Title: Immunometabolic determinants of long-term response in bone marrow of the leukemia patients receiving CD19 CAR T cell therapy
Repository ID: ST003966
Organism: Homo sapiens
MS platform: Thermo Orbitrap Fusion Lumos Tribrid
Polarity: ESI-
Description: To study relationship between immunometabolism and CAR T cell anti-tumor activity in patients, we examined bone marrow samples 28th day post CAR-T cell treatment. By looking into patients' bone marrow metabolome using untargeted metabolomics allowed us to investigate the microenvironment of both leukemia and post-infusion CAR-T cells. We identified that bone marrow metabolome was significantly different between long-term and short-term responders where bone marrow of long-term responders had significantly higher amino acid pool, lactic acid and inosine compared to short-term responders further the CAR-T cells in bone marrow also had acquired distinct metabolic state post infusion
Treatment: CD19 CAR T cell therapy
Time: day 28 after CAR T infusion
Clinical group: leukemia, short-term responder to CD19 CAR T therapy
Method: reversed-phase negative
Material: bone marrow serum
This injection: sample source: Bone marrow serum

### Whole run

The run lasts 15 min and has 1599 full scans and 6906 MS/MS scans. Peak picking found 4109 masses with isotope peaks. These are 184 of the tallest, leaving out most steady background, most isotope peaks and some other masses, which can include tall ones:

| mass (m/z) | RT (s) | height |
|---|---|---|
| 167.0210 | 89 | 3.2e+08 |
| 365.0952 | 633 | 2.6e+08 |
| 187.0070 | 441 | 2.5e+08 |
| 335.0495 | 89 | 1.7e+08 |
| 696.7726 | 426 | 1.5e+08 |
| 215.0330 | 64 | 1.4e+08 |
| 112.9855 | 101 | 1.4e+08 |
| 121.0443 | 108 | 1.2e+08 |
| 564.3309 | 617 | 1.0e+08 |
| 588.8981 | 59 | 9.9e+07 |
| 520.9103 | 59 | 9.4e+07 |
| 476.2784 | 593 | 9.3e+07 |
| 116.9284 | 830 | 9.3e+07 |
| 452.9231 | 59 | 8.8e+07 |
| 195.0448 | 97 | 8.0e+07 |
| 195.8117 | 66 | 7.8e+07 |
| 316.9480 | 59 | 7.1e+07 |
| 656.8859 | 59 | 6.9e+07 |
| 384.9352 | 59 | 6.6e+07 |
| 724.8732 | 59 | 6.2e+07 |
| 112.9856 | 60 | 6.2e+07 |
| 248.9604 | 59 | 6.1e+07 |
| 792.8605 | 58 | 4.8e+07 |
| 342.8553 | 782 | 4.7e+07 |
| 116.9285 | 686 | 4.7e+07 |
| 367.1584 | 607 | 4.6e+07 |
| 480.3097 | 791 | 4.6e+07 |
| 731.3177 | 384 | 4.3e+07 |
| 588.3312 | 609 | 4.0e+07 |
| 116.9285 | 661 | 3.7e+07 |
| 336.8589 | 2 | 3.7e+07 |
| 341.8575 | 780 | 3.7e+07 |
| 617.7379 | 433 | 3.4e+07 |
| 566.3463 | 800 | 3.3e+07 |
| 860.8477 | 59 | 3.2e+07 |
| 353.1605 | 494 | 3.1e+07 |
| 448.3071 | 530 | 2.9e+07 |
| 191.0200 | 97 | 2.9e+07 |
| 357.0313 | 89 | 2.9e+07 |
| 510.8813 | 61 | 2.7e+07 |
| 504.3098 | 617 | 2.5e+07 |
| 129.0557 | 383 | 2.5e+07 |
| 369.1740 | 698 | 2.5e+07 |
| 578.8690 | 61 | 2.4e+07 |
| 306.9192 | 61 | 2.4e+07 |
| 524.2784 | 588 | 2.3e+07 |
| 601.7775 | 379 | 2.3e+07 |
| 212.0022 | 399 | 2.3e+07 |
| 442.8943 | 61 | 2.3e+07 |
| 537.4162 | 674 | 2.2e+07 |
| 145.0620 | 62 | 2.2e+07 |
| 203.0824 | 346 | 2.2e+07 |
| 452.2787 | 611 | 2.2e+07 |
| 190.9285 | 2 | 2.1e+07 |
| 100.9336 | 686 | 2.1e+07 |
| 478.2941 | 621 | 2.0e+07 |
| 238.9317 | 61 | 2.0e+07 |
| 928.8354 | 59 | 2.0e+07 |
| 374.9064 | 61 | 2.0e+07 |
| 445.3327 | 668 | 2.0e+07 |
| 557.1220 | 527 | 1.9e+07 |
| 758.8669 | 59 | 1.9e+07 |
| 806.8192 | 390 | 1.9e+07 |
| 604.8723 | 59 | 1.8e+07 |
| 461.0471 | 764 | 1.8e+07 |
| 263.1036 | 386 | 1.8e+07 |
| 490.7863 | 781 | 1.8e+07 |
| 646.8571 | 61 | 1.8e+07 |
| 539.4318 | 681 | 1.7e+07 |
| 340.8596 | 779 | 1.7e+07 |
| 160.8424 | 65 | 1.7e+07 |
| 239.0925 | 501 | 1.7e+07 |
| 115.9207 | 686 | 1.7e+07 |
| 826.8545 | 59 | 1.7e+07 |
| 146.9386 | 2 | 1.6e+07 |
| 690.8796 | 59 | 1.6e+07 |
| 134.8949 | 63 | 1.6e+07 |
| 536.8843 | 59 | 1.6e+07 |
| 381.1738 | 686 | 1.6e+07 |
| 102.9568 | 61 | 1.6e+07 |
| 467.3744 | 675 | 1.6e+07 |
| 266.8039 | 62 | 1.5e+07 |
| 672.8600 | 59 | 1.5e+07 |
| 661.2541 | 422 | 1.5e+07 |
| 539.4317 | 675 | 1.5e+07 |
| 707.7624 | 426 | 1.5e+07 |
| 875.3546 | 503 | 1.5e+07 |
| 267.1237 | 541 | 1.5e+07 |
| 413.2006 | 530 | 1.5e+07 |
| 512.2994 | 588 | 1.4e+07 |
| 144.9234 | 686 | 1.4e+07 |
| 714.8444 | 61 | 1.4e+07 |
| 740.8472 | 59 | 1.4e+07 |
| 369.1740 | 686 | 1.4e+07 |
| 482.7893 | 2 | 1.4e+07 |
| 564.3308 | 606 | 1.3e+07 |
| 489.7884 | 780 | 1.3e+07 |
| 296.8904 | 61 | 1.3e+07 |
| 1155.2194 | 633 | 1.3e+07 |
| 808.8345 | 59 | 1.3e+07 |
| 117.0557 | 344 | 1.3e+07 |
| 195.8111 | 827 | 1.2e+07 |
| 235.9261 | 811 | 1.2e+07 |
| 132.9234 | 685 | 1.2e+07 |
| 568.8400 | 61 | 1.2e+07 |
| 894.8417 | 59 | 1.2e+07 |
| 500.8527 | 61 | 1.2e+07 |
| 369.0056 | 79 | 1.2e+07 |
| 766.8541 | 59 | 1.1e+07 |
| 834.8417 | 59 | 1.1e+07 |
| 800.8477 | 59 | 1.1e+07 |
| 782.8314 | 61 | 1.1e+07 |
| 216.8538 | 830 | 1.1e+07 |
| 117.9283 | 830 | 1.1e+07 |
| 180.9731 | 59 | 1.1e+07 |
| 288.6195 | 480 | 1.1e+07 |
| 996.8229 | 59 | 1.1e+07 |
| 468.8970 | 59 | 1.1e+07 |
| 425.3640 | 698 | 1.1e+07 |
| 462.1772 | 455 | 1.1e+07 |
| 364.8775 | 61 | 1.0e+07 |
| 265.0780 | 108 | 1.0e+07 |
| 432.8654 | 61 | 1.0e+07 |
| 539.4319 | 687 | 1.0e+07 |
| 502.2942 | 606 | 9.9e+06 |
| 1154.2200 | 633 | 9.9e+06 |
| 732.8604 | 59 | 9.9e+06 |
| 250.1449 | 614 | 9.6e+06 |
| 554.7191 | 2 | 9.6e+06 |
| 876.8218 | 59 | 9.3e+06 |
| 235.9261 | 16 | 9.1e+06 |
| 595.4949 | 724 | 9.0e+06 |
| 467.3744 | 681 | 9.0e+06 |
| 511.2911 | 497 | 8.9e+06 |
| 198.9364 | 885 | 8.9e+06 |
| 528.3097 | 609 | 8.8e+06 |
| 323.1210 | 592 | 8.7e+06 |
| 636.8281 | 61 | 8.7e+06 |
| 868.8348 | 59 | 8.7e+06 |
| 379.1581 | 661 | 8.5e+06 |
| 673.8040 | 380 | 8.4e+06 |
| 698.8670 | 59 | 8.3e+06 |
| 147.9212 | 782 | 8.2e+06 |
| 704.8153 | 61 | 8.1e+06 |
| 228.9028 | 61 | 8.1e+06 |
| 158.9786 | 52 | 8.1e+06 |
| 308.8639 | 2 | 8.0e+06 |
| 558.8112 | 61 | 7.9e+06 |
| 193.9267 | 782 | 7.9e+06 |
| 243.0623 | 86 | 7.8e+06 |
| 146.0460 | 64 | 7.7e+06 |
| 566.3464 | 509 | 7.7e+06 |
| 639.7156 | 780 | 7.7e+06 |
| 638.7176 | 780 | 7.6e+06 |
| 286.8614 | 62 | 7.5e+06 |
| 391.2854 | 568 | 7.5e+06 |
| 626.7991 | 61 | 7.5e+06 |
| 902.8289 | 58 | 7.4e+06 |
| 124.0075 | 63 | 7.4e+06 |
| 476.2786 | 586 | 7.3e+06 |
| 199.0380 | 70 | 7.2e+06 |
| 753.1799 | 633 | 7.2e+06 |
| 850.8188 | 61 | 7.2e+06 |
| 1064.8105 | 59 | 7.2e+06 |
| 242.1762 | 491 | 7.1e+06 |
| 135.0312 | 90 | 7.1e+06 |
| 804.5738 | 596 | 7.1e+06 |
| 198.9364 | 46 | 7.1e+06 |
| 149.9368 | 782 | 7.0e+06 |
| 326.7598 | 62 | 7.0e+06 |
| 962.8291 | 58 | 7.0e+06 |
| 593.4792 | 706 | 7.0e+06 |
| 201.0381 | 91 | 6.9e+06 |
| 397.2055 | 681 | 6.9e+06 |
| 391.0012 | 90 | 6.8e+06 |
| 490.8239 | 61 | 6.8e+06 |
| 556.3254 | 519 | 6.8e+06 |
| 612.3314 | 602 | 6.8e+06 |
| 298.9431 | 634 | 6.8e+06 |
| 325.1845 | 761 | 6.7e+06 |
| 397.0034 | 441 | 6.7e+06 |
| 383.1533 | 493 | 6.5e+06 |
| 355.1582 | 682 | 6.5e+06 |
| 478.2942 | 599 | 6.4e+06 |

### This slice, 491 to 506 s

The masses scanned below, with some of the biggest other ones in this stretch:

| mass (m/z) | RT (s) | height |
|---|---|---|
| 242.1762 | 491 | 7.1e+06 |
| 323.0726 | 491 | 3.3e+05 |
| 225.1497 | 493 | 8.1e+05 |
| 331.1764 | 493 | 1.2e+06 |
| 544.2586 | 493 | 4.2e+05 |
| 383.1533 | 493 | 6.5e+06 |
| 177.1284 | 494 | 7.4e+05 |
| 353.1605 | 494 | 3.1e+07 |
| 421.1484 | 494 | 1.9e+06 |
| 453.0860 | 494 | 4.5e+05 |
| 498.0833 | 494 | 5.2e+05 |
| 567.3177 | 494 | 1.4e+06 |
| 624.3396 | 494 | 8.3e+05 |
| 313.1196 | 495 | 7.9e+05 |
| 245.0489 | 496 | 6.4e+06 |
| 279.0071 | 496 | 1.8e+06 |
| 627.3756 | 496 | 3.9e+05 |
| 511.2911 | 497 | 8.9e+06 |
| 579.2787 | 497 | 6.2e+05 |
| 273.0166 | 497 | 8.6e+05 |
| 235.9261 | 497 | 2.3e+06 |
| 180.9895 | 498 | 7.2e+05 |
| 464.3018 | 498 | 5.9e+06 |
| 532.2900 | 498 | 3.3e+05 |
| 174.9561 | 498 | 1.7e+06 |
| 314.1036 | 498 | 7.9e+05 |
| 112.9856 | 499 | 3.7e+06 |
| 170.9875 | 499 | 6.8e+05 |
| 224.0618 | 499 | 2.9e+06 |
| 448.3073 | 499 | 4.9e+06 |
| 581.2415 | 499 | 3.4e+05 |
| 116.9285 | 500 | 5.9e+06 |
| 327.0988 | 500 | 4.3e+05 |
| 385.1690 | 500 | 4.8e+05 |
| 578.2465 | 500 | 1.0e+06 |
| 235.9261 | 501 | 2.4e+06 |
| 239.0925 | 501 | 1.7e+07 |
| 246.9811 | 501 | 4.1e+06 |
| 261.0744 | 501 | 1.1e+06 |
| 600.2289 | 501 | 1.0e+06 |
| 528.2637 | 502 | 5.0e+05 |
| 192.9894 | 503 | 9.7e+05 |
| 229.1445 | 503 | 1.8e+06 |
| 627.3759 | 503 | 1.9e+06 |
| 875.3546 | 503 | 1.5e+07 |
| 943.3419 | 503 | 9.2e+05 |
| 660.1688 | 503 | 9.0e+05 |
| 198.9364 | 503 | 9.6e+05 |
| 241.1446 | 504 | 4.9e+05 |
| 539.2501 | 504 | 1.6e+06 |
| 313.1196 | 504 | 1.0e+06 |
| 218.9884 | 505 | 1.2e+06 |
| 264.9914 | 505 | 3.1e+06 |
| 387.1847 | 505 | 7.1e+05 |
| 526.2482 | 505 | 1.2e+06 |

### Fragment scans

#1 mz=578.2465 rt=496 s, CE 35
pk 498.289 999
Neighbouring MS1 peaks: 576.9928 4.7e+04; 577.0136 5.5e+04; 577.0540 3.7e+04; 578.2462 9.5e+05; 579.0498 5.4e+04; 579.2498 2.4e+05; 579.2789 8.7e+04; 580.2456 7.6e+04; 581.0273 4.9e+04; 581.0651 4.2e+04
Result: Ion formula probably C26H44NO9S2-.

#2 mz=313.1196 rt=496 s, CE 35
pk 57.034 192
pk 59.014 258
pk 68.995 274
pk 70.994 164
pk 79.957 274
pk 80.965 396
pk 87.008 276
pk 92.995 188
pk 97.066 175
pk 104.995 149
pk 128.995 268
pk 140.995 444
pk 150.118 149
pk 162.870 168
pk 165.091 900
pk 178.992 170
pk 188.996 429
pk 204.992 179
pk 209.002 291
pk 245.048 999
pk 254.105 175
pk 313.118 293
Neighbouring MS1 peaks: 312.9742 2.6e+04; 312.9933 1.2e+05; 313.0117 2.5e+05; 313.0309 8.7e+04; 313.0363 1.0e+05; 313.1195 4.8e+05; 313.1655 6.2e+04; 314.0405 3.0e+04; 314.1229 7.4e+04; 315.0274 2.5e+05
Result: Ion formula probably C17H17N2O4-. This scan alone may not settle the call. The spectrum may be mixed.

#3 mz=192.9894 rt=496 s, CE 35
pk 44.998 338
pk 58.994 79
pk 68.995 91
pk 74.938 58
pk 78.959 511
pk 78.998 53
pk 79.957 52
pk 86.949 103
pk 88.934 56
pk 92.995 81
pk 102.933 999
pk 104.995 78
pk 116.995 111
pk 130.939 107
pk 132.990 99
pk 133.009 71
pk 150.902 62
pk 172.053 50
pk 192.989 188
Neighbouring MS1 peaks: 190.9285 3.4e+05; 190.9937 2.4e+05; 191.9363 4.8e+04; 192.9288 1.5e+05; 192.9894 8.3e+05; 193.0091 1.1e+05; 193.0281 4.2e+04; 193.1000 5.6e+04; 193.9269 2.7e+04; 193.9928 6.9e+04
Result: Ion formula probably C5F7-. This ion alone may not settle the call. Much of the strong signal is not assigned to this ion.

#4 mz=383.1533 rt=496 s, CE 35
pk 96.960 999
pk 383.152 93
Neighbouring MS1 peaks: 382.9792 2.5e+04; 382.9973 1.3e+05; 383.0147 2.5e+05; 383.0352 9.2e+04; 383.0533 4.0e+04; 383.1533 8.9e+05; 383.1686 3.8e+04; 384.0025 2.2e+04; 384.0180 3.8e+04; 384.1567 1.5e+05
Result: Likely formula C19H28O6S ([M-H]-, ion C19H27O6S-). (p = 0.82). Class: Steroids and steroid derivatives.
Peaks:
- 96.960 HO4S-
- 383.152 precursor
Chance of each structure for C19H28O6S [M-H]-:
- 3beta-sulfooxy-16alpha-hydroxy-androst-5-en-17-one, CC12CCC3C(CC=C4CC(OS(=O)(=O)O)CCC43C)C1CC(O)C2=O (22%)
- CC12CCC3C(C(O)C=C4CC(OS(=O)(=O)O)CCC43C)C1CCC2=O (9%)
- CC12CCC3C(CC=C4CC(O)(OS(=O)(=O)O)CCC43C)C1CCC2=O (5%)
- 11-ketoetiocholanolone sulfate, CC12CC(=O)C3C(CCC4CC(OS(=O)(=O)O)CCC43C)C1CCC2=O (5%)
- 19-hydroxy-17-oxoandrost-5-en-3-yl sulfuric acid, CC12CCC3C(CC=C4CC(OS(=O)(=O)O)CCC43CO)C1CCC2=O (4%)
- other (55%)

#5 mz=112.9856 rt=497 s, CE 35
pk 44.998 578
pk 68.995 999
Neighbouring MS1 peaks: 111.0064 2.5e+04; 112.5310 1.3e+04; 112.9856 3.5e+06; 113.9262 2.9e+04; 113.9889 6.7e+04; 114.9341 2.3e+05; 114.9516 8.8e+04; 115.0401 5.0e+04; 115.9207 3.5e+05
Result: Likely Trifluoroacetic acid, O=C(O)C(F)(F)F (C2HF3O2, [M-H]-). (p = 0.81).
Peaks:
- 68.995 CF3- (loss of CO2)
Chance of each structure for C2HF3O2 [M-H]-:
- Trifluoroacetic acid, O=C(O)C(F)(F)F (81%)
- other (19%)

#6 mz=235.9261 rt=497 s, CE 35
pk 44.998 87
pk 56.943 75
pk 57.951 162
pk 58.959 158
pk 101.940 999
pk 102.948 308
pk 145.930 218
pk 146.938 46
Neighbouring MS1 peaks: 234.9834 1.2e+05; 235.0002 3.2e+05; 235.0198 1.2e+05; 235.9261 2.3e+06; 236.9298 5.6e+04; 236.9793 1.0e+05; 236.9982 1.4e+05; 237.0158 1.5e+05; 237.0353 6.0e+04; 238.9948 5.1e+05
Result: Reads as inorganic or metal-containing ion. (p = 0.80)

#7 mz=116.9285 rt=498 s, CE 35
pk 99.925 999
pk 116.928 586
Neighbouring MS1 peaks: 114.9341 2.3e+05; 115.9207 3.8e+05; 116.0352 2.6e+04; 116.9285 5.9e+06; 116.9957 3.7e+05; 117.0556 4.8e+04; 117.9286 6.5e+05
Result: Reads as inorganic or metal-containing ion. This scan alone may not settle the call. (p = 0.78)

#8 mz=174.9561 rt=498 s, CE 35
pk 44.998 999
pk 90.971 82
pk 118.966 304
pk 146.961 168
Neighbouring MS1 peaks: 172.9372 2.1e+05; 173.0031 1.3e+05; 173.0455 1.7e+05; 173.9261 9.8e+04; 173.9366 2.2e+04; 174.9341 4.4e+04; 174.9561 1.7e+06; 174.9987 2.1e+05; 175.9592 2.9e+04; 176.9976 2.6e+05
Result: Reads as inorganic or metal-containing ion. (p = 0.80)

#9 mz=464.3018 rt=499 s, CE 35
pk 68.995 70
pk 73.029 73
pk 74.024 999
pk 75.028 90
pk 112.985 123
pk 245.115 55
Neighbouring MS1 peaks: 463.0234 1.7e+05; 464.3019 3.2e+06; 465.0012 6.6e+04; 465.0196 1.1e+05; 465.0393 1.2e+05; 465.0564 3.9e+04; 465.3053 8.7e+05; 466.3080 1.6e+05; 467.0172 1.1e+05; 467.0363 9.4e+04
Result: [M-H]- of C26H43NO6; probably glycocholic acid, CC(CCC(=O)NCC(=O)O)C1CCC2C3C(O)CC4CC(O)CCC4(C)C3CC(O)C12C or a near isomer. This scan alone may not settle the call. (p = 0.88).
Peaks:
- 73.029 C3H5O2-
- 74.024 C2H4NO2-
Chance of each structure for C26H43NO6 [M-H]-:
- glycocholic acid, CC(CCC(=O)NCC(=O)O)C1CCC2C3C(O)CC4CC(O)CCC4(C)C3CC(O)C12C (47%)
- glycohyocholic acid, CC(CCC(=O)NCC(=O)O)C1CCC2C3C(O)C(O)C4CC(O)CCC4(C)C3CCC12C (8%)
- CC(CCC(=O)NCC(=O)O)C1CCC2C3CC(O)C4CC(O)CCC4(C)C3CC(O)C12C (5%)
- CC(CCC(=O)NCC(=O)O)C1CCC2C3(O)CCC4CC(O)CCC4(C)C3CC(O)C12C (5%)
- other (35%)

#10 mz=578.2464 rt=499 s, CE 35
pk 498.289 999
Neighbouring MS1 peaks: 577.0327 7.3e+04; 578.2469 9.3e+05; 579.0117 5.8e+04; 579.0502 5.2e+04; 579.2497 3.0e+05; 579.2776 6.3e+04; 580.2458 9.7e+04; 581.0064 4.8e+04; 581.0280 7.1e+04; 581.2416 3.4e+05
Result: Ion formula probably C26H44NO9S2-.

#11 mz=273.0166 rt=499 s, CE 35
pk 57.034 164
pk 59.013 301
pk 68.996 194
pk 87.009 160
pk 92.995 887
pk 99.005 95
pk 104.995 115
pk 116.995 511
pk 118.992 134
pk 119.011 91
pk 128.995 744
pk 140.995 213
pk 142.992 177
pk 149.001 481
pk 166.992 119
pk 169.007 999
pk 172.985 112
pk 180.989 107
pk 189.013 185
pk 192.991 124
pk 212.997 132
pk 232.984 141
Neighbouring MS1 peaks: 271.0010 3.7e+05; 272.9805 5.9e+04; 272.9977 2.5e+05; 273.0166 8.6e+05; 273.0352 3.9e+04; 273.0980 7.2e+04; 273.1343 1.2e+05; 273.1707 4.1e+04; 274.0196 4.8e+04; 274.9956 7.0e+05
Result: No formula scored well. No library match.

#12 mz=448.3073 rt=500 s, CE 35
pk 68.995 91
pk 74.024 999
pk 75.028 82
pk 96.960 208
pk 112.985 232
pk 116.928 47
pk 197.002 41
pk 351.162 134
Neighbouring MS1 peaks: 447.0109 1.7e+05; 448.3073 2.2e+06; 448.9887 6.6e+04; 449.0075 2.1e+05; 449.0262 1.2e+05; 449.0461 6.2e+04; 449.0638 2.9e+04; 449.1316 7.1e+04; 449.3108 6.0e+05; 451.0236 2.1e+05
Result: [M-H]- of C26H43NO5; a weak lead is glycodeoxycholic acid, CC(CCC(=O)NCC(=O)O)C1CCC2C3CCC4CC(O)CCC4(C)C3CC(O)C12C or something close to it. (p = 0.56).
Peaks:
- 74.024 C2H4NO2-
Chance of each structure for C26H43NO5 [M-H]-:
- glycodeoxycholic acid, CC(CCC(=O)NCC(=O)O)C1CCC2C3CCC4CC(O)CCC4(C)C3CC(O)C12C (26%)
- Glycohyodeoxycholic acid, CC(CCC(=O)NCC(=O)O)C1CCC2C3CC(O)C4CC(O)CCC4(C)C3CCC12C (3%)
- other (71%)

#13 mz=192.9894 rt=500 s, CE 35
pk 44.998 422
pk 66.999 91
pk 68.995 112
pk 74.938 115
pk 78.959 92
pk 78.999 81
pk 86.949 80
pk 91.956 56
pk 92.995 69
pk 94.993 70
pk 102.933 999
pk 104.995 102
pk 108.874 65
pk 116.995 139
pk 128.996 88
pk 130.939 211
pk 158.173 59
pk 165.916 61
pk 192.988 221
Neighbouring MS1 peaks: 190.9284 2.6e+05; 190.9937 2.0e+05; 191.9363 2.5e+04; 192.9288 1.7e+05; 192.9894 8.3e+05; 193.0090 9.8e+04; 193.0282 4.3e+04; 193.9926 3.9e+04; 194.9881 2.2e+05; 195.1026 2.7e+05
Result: Ion formula probably C5F7-. This ion alone may not settle the call. Much of the strong signal is not assigned to this ion.

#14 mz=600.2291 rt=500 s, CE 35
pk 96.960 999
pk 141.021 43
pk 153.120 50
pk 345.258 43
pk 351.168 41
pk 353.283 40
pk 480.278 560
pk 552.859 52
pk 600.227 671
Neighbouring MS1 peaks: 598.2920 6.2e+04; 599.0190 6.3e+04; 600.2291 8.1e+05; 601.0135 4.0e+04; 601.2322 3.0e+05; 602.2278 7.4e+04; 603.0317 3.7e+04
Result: Ion formula probably C26H43NNaO9S2-. This ion alone may not settle the call. (p = 0.71).
Peaks:
- 96.960 HO4S-
- 345.258 C21H38NaS-
- 600.227 precursor

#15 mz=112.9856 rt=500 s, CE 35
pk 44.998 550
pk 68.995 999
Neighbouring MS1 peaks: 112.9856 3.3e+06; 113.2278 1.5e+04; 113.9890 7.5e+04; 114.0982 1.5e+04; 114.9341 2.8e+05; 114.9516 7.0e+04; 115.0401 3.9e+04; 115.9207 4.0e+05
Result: Likely Trifluoroacetic acid, O=C(O)C(F)(F)F (C2HF3O2, [M-H]-). (p = 0.81).
Peaks:
- 68.995 CF3- (loss of CO2)
Chance of each structure for C2HF3O2 [M-H]-:
- Trifluoroacetic acid, O=C(O)C(F)(F)F (81%)
- other (19%)

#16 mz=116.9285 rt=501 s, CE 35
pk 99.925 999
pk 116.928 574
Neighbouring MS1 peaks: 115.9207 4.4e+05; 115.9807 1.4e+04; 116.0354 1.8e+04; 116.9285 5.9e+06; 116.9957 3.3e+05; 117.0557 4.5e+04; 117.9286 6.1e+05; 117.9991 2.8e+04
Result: Reads as inorganic or metal-containing ion. This scan alone may not settle the call. (p = 0.78)

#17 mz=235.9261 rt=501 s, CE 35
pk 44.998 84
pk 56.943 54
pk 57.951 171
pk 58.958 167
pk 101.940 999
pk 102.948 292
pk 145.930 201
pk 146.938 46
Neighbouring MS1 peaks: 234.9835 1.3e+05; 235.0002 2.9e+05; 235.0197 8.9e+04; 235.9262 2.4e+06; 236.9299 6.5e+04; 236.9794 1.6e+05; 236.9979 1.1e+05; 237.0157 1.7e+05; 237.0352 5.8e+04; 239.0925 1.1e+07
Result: Reads as inorganic or metal-containing ion. (p = 0.80)

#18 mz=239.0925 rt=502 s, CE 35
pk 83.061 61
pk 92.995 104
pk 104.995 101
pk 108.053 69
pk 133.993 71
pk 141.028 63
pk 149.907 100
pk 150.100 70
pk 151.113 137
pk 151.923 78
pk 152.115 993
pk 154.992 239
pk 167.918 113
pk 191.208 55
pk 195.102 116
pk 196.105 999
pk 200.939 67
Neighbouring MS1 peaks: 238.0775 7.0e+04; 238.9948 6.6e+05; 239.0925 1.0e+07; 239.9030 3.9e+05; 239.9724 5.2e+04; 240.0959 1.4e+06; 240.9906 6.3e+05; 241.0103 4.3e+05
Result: Likely formula C12H16O5 ([M-H]-, ion C12H15O5-). Much of the strong signal is not assigned to this ion.

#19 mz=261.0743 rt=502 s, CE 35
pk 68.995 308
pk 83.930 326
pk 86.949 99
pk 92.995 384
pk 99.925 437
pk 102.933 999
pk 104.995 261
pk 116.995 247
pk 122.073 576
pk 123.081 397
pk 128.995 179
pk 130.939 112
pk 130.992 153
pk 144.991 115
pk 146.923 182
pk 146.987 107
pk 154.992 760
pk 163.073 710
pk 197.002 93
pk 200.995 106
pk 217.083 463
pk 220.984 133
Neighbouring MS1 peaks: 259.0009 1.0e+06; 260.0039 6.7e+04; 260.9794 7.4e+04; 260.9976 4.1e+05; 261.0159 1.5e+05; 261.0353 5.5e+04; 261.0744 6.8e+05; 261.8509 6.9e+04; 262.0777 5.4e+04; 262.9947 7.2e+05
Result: Appears at about the same time as scan 18, and the two masses fit one molecule, C12H16O5, as [M-H]- there and [M+Na-2H]- here. So this ion is probably C12H14NaO5-.
Peaks:
- 68.995 CH2NaO2-
- 92.995 C3H2NaO2-
- 104.995 C4H2NaO2-
- 122.073 C8H10O-•
- 123.081 C8H11O-
- 163.073 C8H12NaO2- (loss of C4H2O3)
- 217.083 C11H14NaO3- (loss of CO2)

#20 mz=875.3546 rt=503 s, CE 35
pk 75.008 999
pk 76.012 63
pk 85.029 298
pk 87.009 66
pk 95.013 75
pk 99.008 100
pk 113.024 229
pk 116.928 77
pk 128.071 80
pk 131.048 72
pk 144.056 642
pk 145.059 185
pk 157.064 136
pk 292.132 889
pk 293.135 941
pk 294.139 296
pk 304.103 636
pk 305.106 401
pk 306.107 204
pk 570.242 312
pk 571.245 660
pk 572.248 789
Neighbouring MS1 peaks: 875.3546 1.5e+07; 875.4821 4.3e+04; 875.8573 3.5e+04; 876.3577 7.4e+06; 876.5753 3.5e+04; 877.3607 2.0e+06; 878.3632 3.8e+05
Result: [M-H]- of C43H50F2N8O10; a weak lead is CCC(C(C)OC1OC(C(=O)O)C(O)C(O)C1O)n1ncn(-c2ccc(N3CCN(c4ccc(OCC5COC(Cn6cncn6)(c6ccc(F)cc6F)C5)cc4)CC3)cc2)c1=O or something close to it. (p = 0.50).
Peaks:
- 75.008 C2H3O3-
- 85.029 C4H5O2-
- 87.009 C3H3O3-
- 95.013 C5H3O2-
- 99.008 C4H3O3-
- 113.024 C5H5O3-
- 128.071 C6H10NO2-
- 144.056 C8H6N3-
Chance of each structure for C43H50F2N8O10 [M-H]-:
- CCC(C(C)OC1OC(C(=O)O)C(O)C(O)C1O)n1ncn(-c2ccc(N3CCN(c4ccc(OCC5COC(Cn6cncn6)(c6ccc(F)cc6F)C5)cc4)CC3)cc2)c1=O (32%)
- other (68%)

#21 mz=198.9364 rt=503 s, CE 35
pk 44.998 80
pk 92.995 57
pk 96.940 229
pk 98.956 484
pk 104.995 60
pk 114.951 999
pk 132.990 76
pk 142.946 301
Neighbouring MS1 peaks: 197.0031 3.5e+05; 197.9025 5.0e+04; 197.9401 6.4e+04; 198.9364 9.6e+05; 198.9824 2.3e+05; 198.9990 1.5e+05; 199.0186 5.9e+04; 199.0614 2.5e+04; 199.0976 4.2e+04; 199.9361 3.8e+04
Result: Reads as inorganic or metal-containing ion. (p = 0.80)

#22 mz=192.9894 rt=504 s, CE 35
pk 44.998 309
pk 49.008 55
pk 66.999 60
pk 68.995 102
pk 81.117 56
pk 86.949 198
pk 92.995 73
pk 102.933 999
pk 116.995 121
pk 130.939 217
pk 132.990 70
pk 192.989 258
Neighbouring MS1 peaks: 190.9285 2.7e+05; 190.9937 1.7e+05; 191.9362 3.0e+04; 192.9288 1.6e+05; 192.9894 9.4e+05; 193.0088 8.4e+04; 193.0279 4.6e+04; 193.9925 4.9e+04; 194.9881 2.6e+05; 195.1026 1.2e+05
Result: Ion formula probably C5F7-. This ion alone may not settle the call. Much of the strong signal is not assigned to this ion.

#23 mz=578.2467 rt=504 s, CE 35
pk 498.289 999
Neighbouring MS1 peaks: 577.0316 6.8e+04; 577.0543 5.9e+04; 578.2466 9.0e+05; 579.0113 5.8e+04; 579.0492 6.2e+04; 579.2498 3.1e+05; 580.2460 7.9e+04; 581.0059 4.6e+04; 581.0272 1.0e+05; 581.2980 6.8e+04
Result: Ion formula probably C26H44NO9S2-. This scan alone may not settle the call.

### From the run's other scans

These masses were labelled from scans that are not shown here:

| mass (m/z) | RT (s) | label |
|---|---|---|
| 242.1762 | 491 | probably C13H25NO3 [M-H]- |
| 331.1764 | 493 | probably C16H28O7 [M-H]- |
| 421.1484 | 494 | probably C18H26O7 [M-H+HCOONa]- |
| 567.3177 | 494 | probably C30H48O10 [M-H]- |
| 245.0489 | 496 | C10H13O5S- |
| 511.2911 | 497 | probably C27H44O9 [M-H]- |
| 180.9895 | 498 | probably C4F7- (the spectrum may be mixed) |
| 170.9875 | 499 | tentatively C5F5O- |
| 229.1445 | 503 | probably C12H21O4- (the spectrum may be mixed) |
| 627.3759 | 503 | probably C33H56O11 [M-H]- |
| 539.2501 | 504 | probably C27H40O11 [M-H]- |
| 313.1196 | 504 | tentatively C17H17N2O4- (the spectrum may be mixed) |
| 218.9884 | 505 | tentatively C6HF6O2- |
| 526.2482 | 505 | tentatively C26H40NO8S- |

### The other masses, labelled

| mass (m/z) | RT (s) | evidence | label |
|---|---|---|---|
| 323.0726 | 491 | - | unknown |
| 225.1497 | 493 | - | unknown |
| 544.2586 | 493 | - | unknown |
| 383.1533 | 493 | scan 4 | probably C19H28O6S [M-H]- |
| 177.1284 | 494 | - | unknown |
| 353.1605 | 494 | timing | probably [M-H]- of the molecule that gives 421.1484 (C18H26O7) |
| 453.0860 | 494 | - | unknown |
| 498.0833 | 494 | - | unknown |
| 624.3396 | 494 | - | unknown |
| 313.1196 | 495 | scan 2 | tentatively C17H17N2O4- (the spectrum may be mixed) |
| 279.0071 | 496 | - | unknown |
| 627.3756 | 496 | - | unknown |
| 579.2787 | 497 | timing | probably [M-H+HCOONa]- of the molecule that gives 511.2911 (C27H44O9) |
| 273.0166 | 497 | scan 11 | unknown |
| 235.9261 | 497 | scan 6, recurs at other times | probably an inorganic or metal-containing ion (perhaps background, or a peak's tail) |
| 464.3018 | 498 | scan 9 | likely glycocholic acid or an isomer, C26H43NO6 [M-H]- |
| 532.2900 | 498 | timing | probably [M-H+HCOONa]- of the molecule that gives 464.3018 (likely glycocholic acid or an isomer) |
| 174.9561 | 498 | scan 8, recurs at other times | probably an inorganic or metal-containing ion (perhaps background, or a peak's tail) |
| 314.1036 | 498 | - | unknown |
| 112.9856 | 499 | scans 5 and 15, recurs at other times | likely Trifluoroacetic acid, C2HF3O2 [M-H]-, usually a lab contaminant (perhaps background, or a peak's tail) |
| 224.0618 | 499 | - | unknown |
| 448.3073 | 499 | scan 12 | tentatively glycodeoxycholic acid or an isomer, C26H43NO5 [M-H]- |
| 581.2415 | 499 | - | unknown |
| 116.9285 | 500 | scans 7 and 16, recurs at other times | probably an inorganic or metal-containing ion (perhaps background, or a peak's tail) |
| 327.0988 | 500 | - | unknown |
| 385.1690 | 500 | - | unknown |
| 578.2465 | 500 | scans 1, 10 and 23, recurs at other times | tentatively C26H44NO9S2- (perhaps background, or a peak's tail) |
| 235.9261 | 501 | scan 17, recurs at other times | probably an inorganic or metal-containing ion (perhaps background, or a peak's tail) |
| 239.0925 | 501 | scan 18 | probably C12H16O5 [M-H]- (the spectrum may be mixed) |
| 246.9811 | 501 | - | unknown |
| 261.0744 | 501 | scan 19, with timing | probably [M+Na-2H]- of the molecule that gives 239.0925 (C12H16O5) |
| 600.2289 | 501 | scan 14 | tentatively C26H43NNaO9S2- |
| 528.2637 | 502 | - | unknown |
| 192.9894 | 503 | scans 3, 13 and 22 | tentatively C5F7- (the spectrum may be mixed) |
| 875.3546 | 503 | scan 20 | tentatively CCC(C(C)OC1OC(C(=O)O)C(O)C(O)C1O)n1ncn(-c2ccc(N3CCN(c4ccc(OCC5COC(Cn6cncn6)(c6ccc(F)cc6F)C5)cc4)CC3)cc2)c1=O or an isomer, C43H50F2N8O10 [M-H]- |
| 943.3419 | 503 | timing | probably [M-H+HCOONa]- of the molecule that gives 875.3546 (C43H50F2N8O10) |
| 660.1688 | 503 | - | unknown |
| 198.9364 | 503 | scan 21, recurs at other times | probably an inorganic or metal-containing ion (perhaps background, or a peak's tail) |
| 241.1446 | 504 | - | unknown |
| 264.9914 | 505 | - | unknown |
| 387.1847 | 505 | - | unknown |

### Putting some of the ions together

- At 494 s, 2 masses probably come from one molecule, C18H26O7: 421.1484 [M-H+HCOONa]- and 353.1605 [M-H]-.
- At 497 s, 2 masses probably come from one molecule, C27H44O9: 511.2911 [M-H]- and 579.2787 [M-H+HCOONa]-.
- At 498 s, 2 masses probably come from one molecule, likely glycocholic acid or an isomer (C26H43NO6): 464.3018 [M-H]- and 532.2900 [M-H+HCOONa]-.
- At 501 s, 2 masses probably come from one molecule, C12H16O5: 239.0925 [M-H]- and 261.0744 [M+Na-2H]-.
- At 503 s, 2 masses probably come from one molecule, tentatively CCC(C(C)OC1OC(C(=O)O)C(O)C(O)C1O)n1ncn(-c2ccc(N3CCN(c4ccc(OCC5COC(Cn6cncn6)(c6ccc(F)cc6F)C5)cc4)CC3)cc2)c1=O or an isomer (C43H50F2N8O10): 875.3546 [M-H]- and 943.3419 [M-H+HCOONa]-.